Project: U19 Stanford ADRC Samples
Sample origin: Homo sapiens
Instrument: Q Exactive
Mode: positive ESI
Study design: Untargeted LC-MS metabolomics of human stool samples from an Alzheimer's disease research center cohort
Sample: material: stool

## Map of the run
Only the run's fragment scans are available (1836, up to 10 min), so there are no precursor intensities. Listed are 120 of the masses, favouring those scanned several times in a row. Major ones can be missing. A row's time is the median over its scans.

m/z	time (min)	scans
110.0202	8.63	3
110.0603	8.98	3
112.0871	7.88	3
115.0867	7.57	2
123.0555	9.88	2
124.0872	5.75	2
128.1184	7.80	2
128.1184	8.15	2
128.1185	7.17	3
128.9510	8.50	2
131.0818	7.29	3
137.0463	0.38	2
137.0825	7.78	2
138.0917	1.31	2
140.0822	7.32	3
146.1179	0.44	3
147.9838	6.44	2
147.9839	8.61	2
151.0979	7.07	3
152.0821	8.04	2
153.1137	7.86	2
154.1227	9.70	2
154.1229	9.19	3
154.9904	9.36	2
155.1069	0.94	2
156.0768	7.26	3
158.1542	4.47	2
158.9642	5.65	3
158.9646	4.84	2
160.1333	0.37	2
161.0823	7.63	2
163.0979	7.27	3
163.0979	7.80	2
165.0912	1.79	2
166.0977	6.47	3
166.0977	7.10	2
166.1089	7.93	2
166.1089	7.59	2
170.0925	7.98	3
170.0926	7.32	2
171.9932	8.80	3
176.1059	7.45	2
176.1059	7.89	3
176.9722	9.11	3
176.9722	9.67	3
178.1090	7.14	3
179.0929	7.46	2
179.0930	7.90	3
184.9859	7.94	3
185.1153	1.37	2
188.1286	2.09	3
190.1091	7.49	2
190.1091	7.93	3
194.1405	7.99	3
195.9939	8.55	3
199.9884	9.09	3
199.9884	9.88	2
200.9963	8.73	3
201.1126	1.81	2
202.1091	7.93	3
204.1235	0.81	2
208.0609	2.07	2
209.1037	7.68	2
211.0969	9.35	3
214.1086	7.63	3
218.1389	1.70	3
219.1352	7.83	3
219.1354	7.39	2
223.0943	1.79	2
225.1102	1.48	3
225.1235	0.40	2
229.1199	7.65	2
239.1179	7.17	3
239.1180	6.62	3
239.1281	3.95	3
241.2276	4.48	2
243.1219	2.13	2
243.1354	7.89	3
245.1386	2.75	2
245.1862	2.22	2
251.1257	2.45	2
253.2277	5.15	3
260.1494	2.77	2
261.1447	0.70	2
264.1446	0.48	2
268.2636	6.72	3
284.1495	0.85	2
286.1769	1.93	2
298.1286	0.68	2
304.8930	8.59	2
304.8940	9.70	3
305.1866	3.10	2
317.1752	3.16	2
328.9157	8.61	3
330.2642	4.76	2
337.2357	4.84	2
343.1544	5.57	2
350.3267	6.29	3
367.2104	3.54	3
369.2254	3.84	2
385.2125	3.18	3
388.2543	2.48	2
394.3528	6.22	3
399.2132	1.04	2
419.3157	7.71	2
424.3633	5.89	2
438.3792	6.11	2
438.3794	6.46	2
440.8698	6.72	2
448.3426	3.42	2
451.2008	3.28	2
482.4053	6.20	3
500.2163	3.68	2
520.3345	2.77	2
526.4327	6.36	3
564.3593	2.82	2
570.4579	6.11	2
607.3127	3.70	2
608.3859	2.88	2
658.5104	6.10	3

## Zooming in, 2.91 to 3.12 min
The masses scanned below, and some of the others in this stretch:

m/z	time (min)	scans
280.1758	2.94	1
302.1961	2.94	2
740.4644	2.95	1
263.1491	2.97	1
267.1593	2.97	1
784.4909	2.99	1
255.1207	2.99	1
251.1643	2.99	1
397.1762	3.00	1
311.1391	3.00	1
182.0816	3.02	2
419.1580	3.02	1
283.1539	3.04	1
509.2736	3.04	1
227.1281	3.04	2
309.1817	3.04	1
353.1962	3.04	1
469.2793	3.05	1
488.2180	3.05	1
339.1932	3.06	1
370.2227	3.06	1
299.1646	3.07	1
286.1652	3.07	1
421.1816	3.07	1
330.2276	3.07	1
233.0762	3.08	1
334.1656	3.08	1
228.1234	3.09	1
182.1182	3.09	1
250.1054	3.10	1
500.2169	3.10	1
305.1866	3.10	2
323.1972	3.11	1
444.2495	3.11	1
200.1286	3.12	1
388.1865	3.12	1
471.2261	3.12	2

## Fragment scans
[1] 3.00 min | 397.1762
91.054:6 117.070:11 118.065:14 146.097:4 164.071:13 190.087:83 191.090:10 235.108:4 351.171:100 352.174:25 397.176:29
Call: Putatively Benazeprilat (C22H24N2O5, [M+H]+): O=C(O)CN1C(=O)C(NC(CCc2ccccc2)C(=O)O)CCc2ccccc21.
Fragment ions: 91.054 = C7H7+ benzyl/tropylium | 117.070 = C9H9+ | 118.065 = C8H8N+ | 146.097 = C10H12N+ | 164.071 = C9H10NO2+ | 190.087 = C11H12NO2+ | 235.108 = C12H15N2O3+ (*NC1CCc2ccccc2N(CC(=O)O)C1=O) | 351.171 = C21H23N2O3+ (CH2O2 lost) | 397.176 = precursor

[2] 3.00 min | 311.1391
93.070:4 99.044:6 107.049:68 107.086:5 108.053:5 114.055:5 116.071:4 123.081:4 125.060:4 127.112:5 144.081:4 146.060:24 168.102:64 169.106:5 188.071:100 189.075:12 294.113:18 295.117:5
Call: C18H19N2O3+; most likely C18H18N2O3 as [M+H]+. No structure assigned. Estimated probability 0.92.
Fragment ions: 93.070 = C7H9+ | 99.044 = C5H7O2+ | 107.049 = C7H7O+ | 107.086 = C8H11+ | 114.055 = C5H8NO2+ | 116.071 = C5H10NO2+ | 123.081 = C8H11O+ | 125.060 = C7H9O2+ | 144.081 = C10H10N+ | 146.060 = C9H8NO+ | 168.102 = C9H14NO2+ | 188.071 = C11H10NO2+ | 294.113 = C18H16NO3+ (NH3 lost)
Possible structures for C18H18N2O3 [M+H]+ (probability): O=C(O)C(Cc1c[nH]c2ccccc12)NCc1ccc(O)cc1 25% | something else 75%

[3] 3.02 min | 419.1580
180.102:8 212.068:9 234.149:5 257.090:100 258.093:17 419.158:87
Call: Elutes with scan 1, and together they fit one molecule, C22H24N2O5, as [M+H]+ there and [M+Na]+ here. Likely Benazeprilat, O=C(O)CN1C(=O)C(NC(CCc2ccccc2)C(=O)O)CCc2ccccc21 or a close isomer (C22H24N2O5, [M+Na]+). Estimated probability 0.83.
Fragment ions: 180.102 = C10H14NO2+ | 212.068 = C11H11NNaO2+ | 234.149 = C14H20NO2+ | 257.090 = C12H14N2NaO3+ | 419.158 = precursor

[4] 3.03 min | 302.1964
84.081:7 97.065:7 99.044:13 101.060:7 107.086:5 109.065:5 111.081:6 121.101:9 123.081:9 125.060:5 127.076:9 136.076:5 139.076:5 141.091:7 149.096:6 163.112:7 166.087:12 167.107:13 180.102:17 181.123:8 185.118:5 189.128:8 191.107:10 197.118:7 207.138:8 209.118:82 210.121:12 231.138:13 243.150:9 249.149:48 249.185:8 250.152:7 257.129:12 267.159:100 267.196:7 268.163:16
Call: C15H28NO5+; most likely C15H24O5 as [M+NH4]+. No structure assigned. Estimated probability 0.96.
Fragment ions: 97.065 = C6H9O+ | 99.044 = C5H7O2+ | 101.060 = C5H9O2+ | 107.086 = C8H11+ | 109.065 = C7H9O+ | 111.081 = C7H11O+ | 121.101 = C9H13+ | 123.081 = C8H11O+ | 125.060 = C7H9O2+ | 127.076 = C7H11O2+ | 139.076 = C8H11O2+ | 141.091 = C8H13O2+ | 149.096 = C10H13O+ | 163.112 = C11H15O+ | 166.087 = C9H12NO2+ | 167.107 = C10H15O2+ | 181.123 = C11H17O2+ | 185.118 = C10H17O3+ | 189.128 = C13H17O+ | 191.107 = C12H15O2+ | 197.118 = C11H17O3+ | 207.138 = C13H19O2+ | 209.118 = C12H17O3+ | 231.138 = C15H19O2+ | 249.149 = C15H21O3+ (2 H2O + NH3 lost) | 267.159 = C15H23O4+ (H2O + NH3 lost)

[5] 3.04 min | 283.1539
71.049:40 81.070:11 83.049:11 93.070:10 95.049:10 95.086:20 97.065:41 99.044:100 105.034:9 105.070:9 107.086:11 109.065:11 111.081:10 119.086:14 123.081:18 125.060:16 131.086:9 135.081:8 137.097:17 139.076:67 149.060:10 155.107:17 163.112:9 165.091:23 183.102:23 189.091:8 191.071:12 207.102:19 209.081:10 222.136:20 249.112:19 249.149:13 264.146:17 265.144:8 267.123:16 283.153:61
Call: Ion formula probably C15H23O5+. May be an in-source fragment. Estimated probability 0.77.
Fragment ions: 71.049 = C4H7O+ | 81.070 = C6H9+ | 83.049 = C5H7O+ | 93.070 = C7H9+ | 95.049 = C6H7O+ | 95.086 = C7H11+ | 97.065 = C6H9O+ | 99.044 = C5H7O2+ | 105.034 = C7H5O+ | 105.070 = C8H9+ | 107.086 = C8H11+ | 109.065 = C7H9O+ | 111.081 = C7H11O+ | 119.086 = C9H11+ | 123.081 = C8H11O+ | 125.060 = C7H9O2+ | 131.086 = C10H11+ | 135.081 = C9H11O+ | 137.097 = C9H13O+ | 139.076 = C8H11O2+ | 149.060 = C9H9O2+ | 155.107 = C9H15O2+ | 163.112 = C11H15O+ | 165.091 = C10H13O2+ | 183.102 = C10H15O3+ | 189.091 = C12H13O2+ | 207.102 = C12H15O3+ (C3H8O2 lost) | 209.081 = C11H13O4+ (C4H10O lost) | 249.112 = C14H17O4+ | 265.144 = C15H21O4+ (H2O lost) | 267.123 = C14H19O5+ (CH4 lost) | 283.153 = precursor

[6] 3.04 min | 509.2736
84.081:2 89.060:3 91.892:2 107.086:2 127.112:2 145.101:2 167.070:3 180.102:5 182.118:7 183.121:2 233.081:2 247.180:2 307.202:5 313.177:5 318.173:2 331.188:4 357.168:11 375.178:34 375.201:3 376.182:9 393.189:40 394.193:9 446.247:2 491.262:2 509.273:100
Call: Ion formula probably C25H42NaO9+. Estimated probability 0.60.
Fragment ions: 89.060 = C4H9O2+ | 107.086 = C8H11+ | 127.112 = C8H15O+ | 145.101 = C11H13+ | 167.070 = C9H11O3+ | 233.081 = C13H13O4+ | 313.177 = C18H26NaO3+ | 331.188 = C18H28NaO4+ | 375.178 = C19H28NaO6+ | 393.189 = C19H30NaO7+ | 491.262 = C25H40NaO8+ (H2O lost) | 509.273 = precursor
Possible structures for C25H42O9 [M+Na]+ (probability): CCC(C)(C)C(=O)OC1CC(C)(O)C(O)C2=CC(O)C(C)C(CCC(O)CC(O)CC(=O)O)C21 21% | something else 79%

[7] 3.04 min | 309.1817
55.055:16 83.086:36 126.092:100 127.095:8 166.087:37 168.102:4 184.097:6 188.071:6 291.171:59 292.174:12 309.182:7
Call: Ion formula probably C16H25N2O4+. A better scan would help confirm this. Estimated probability 0.75.
Fragment ions: 55.055 = C4H7+ | 83.086 = C6H11+ | 126.092 = C7H12NO+ | 166.087 = C9H12NO2+ | 168.102 = C9H14NO2+ | 184.097 = C9H14NO3+ | 291.171 = C16H23N2O3+ (H2O lost) | 309.182 = precursor

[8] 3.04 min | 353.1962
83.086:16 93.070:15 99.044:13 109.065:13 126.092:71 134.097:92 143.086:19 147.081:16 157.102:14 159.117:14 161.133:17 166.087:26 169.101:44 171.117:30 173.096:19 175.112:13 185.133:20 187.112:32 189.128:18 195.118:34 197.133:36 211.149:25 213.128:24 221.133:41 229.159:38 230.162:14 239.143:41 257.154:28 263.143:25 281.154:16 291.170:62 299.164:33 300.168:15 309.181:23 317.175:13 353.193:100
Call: Probably not a sample metabolite as such: calcium adduct ion, CaC13H33N2O6+. Estimated probability 0.50.

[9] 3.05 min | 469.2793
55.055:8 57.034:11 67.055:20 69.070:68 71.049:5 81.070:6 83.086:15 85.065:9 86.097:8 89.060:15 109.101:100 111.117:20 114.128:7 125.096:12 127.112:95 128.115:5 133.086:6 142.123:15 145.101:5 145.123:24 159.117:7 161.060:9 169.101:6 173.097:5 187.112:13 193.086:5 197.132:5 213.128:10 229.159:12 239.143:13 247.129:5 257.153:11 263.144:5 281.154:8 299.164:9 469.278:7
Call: C25H41O8+; most likely C25H40O8 as [M+H]+. No structure assigned. A better scan would help confirm this. Estimated probability 0.83.
Fragment ions: 55.055 = C4H7+ | 57.034 = C3H5O+ | 67.055 = C5H7+ | 69.070 = C5H9+ | 71.049 = C4H7O+ | 81.070 = C6H9+ | 83.086 = C6H11+ | 85.065 = C5H9O+ | 89.060 = C4H9O2+ | 109.101 = C8H13+ | 111.117 = C8H15+ | 125.096 = C8H13O+ | 127.112 = C8H15O+ | 133.086 = C6H13O3+ | 145.101 = C11H13+ | 145.123 = C8H17O2+ | 159.117 = C12H15+ | 161.060 = C10H9O2+ | 169.101 = C13H13+ | 173.097 = C12H13O+ | 187.112 = C13H15O+ | 193.086 = C11H13O3+ | 197.132 = C15H17+ | 213.128 = C15H17O+ | 229.159 = C16H21O+ | 239.143 = C17H19O+ | 257.153 = C17H21O2+ | 469.278 = precursor

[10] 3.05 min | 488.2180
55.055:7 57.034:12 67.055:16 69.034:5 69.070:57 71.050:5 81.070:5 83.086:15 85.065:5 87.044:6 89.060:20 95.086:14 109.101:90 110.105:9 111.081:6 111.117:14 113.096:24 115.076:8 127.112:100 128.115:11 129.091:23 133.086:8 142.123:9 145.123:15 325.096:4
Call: Fragments with one fitting formula: 145.123 C8H17O2+, 142.123 C8H16NO+, 133.086 C6H13O3+, 129.091 C7H13O2+, 127.112 C8H15O+, 115.076 C6H11O2+, 113.096 C7H13O+, 111.117 C8H15+, 111.081 C7H11O+, 109.101 C8H13+, 95.086 C7H11+, 89.060 C4H9O2+, 87.044 C4H7O2+, 85.065 C5H9O+, 83.086 C6H11+, 81.070 C6H9+, 69.070 C5H9+, 67.055 C5H7+, 57.034 C3H5O+, 55.055 C4H7+. Formula candidates: C28H30N3O5+, score 0.18. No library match.

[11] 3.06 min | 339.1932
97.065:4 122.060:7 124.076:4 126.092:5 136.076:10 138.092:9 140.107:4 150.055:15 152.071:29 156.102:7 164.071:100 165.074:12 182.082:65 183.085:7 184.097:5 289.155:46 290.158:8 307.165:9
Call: Ion formula probably C20H28NaO3+. The call may need more than this one scan. Much of the strong signal is not assigned to this ion.

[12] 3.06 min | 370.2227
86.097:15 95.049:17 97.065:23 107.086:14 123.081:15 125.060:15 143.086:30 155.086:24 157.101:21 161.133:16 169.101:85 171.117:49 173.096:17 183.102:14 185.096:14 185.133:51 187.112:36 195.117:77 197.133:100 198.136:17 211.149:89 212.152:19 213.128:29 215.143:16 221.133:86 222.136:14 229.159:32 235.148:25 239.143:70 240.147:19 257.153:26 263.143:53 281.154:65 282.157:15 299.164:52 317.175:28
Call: C19H32NO6+; most likely C19H28O6 as [M+NH4]+. No structure assigned. Estimated probability 0.92.
Fragment ions: 95.049 = C6H7O+ | 97.065 = C6H9O+ | 107.086 = C8H11+ | 123.081 = C8H11O+ | 125.060 = C7H9O2+ | 143.086 = C11H11+ | 155.086 = C12H11+ | 157.101 = C12H13+ | 161.133 = C12H17+ | 169.101 = C13H13+ | 171.117 = C13H15+ | 173.096 = C12H13O+ | 183.102 = C10H15O3+ | 185.096 = C13H13O+ | 185.133 = C14H17+ | 187.112 = C13H15O+ | 195.117 = C15H15+ | 197.133 = C15H17+ | 211.149 = C16H19+ | 221.133 = C17H17+ | 229.159 = C16H21O+ | 235.148 = C18H19+ | 239.143 = C17H19O+ | 257.153 = C17H21O2+ | 281.154 = C19H21O2+ | 299.164 = C19H23O3+ | 317.175 = C19H25O4+ (2 H2O + NH3 lost)

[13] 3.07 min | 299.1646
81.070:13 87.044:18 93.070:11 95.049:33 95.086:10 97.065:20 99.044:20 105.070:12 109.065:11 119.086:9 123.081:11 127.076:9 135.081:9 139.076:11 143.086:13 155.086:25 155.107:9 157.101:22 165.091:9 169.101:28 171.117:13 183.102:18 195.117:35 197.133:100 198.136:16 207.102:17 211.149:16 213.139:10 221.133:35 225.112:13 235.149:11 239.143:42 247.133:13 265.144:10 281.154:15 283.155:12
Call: The ion is C19H23O3+. Estimated probability 1.00.
Fragment ions: 81.070 = C6H9+ | 87.044 = C4H7O2+ | 93.070 = C7H9+ | 95.049 = C6H7O+ | 95.086 = C7H11+ | 97.065 = C6H9O+ | 99.044 = C5H7O2+ | 105.070 = C8H9+ | 109.065 = C7H9O+ | 119.086 = C9H11+ | 123.081 = C8H11O+ | 127.076 = C7H11O2+ | 135.081 = C9H11O+ | 139.076 = C8H11O2+ | 143.086 = C11H11+ | 155.086 = C12H11+ | 155.107 = C9H15O2+ | 157.101 = C12H13+ | 165.091 = C10H13O2+ | 169.101 = C13H13+ | 171.117 = C13H15+ | 183.102 = C10H15O3+ | 195.117 = C15H15+ | 197.133 = C15H17+ | 207.102 = C12H15O3+ (C7H8 lost) | 211.149 = C16H19+ (C3H4O3 lost) | 221.133 = C17H17+ (C2H6O3 lost) | 235.149 = C18H19+ (CH2O2 + H2O lost) | 239.143 = C17H19O+ (C2H4O2 lost) | 247.133 = C15H19O3+ (C4H4 lost) | 281.154 = C19H21O2+ (H2O lost)

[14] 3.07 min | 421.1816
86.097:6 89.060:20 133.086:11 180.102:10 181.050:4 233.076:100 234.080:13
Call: Fragments with one fitting formula: 133.086 C6H13O3+, 89.060 C4H9O2+, 86.097 C5H12N+. No formula scored well. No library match.

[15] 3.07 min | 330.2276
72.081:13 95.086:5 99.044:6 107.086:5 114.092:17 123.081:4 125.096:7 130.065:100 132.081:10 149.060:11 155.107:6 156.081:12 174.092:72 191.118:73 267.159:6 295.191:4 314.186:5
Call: The ion is C17H32NO5+. A better scan would help confirm this. Estimated probability 0.96.
Fragment ions: 95.086 = C7H11+ | 99.044 = C5H7O2+ | 107.086 = C8H11+ | 123.081 = C8H11O+ | 125.096 = C8H13O+ | 149.060 = C9H9O2+ | 155.107 = C9H15O2+ | 156.081 = C11H10N+ | 174.092 = C11H12NO+ | 267.159 = C15H23O4+ | 295.191 = C17H27O4+ (H2O + NH3 lost)

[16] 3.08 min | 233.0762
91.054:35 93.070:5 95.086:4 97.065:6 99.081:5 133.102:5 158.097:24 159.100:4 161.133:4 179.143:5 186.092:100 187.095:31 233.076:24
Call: Fragments with one fitting formula: 158.097 C11H12N+, 91.054 C7H7+. No formula scored well. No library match.

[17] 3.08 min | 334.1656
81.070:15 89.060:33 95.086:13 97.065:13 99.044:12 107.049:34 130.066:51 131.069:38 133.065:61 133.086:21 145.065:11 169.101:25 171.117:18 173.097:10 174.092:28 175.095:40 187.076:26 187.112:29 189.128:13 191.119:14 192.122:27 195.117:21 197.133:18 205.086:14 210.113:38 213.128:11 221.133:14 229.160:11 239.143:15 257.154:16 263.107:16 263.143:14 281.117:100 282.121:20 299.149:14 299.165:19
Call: Ion formula probably C18H24NO5+. Estimated probability 0.87.
Fragment ions: 81.070 = C6H9+ | 95.086 = C7H11+ | 97.065 = C6H9O+ | 99.044 = C5H7O2+ | 107.049 = C7H7O+ | 133.065 = C9H9O+ | 145.065 = C10H9O+ | 169.101 = C13H13+ | 171.117 = C13H15+ | 173.097 = C12H13O+ | 174.092 = C11H12NO+ | 187.076 = C12H11O2+ | 187.112 = C13H15O+ | 189.128 = C13H17O+ | 195.117 = C15H15+ | 197.133 = C15H17+ | 205.086 = C12H13O3+ | 210.113 = C11H16NO3+ | 213.128 = C15H17O+ | 221.133 = C17H17+ | 229.160 = C16H21O+ | 239.143 = C17H19O+ (CH5NO4 lost) | 257.154 = C17H21O2+ (CH3NO3 lost) | 263.107 = C18H15O2+ | 281.117 = C18H17O3+ (2 H2O + NH3 lost)

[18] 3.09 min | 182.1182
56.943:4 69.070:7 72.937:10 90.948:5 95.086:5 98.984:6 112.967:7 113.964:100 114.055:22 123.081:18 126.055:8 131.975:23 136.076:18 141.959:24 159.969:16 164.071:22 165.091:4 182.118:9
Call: Ion formula probably C10H16NO2+. A better scan would help confirm this. Much of the strong signal is not assigned to this ion.

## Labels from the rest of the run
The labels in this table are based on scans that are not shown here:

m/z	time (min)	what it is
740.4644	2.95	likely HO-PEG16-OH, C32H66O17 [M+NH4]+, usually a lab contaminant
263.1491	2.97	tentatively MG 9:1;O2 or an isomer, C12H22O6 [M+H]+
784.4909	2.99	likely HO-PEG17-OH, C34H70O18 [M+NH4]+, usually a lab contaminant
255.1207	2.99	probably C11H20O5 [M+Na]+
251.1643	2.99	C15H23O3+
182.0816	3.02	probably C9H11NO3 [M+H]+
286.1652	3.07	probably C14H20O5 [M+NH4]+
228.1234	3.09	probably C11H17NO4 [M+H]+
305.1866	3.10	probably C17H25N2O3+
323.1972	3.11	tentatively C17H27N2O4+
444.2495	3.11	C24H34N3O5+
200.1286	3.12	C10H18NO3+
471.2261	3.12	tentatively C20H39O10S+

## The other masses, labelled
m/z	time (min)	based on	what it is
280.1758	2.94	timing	probably [M+NH4]+ of the molecule that gives 263.1491 (tentatively MG 9:1;O2 or an isomer)
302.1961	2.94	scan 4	probably C15H24O5 [M+NH4]+
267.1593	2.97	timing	probably [M+H-H2O]+ of the molecule that gives 302.1961 (C15H24O5)
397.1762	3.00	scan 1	putatively Benazeprilat, C22H24N2O5 [M+H]+
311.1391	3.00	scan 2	probably C18H18N2O3 [M+H]+
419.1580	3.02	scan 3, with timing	probably [M+Na]+ of the molecule that gives 397.1762 (putatively Benazeprilat)
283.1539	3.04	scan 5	tentatively C15H23O5+
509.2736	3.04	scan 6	tentatively C25H42NaO9+
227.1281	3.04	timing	probably [M+H-2H2O]+ of the molecule that gives 263.1491 (tentatively MG 9:1;O2 or an isomer)
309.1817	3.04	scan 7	tentatively C16H25N2O4+
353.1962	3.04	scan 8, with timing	probably [M+H]+ of the molecule that gives 370.2227 (C19H28O6)
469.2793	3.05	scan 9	probably C25H40O8 [M+H]+
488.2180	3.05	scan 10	unknown
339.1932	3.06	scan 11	tentatively C20H28NaO3+ (the spectrum may be mixed)
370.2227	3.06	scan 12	probably C19H28O6 [M+NH4]+
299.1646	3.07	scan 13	C19H23O3+
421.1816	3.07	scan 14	unknown
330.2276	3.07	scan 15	probably C17H32NO5+
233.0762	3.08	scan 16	unknown
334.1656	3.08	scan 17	tentatively C18H24NO5+
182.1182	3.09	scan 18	tentatively C10H16NO2+ (the spectrum may be mixed)
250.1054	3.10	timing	probably [M+Na]+ of the molecule that gives 228.1234 (C11H17NO4)
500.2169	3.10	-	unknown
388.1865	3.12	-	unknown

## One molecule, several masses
- At 2.94 min, 2 masses probably come from one molecule, C15H24O5: 302.1961 [M+NH4]+ and 267.1593 [M+H-H2O]+.
- At 2.97 min, 3 masses probably come from one molecule, tentatively MG 9:1;O2 or an isomer (C12H22O6): 263.1491 [M+H]+, 280.1758 [M+NH4]+ and 227.1281 [M+H-2H2O]+.
- At 3.00 min, 2 masses probably come from one molecule, putatively Benazeprilat (C22H24N2O5): 397.1762 [M+H]+ and 419.1580 [M+Na]+.
- At 3.06 min, 2 masses probably come from one molecule, C19H28O6: 370.2227 [M+NH4]+ and 353.1962 [M+H]+.
- At 3.09 min, 2 masses probably come from one molecule, C11H17NO4: 228.1234 [M+H]+ and 250.1054 [M+Na]+.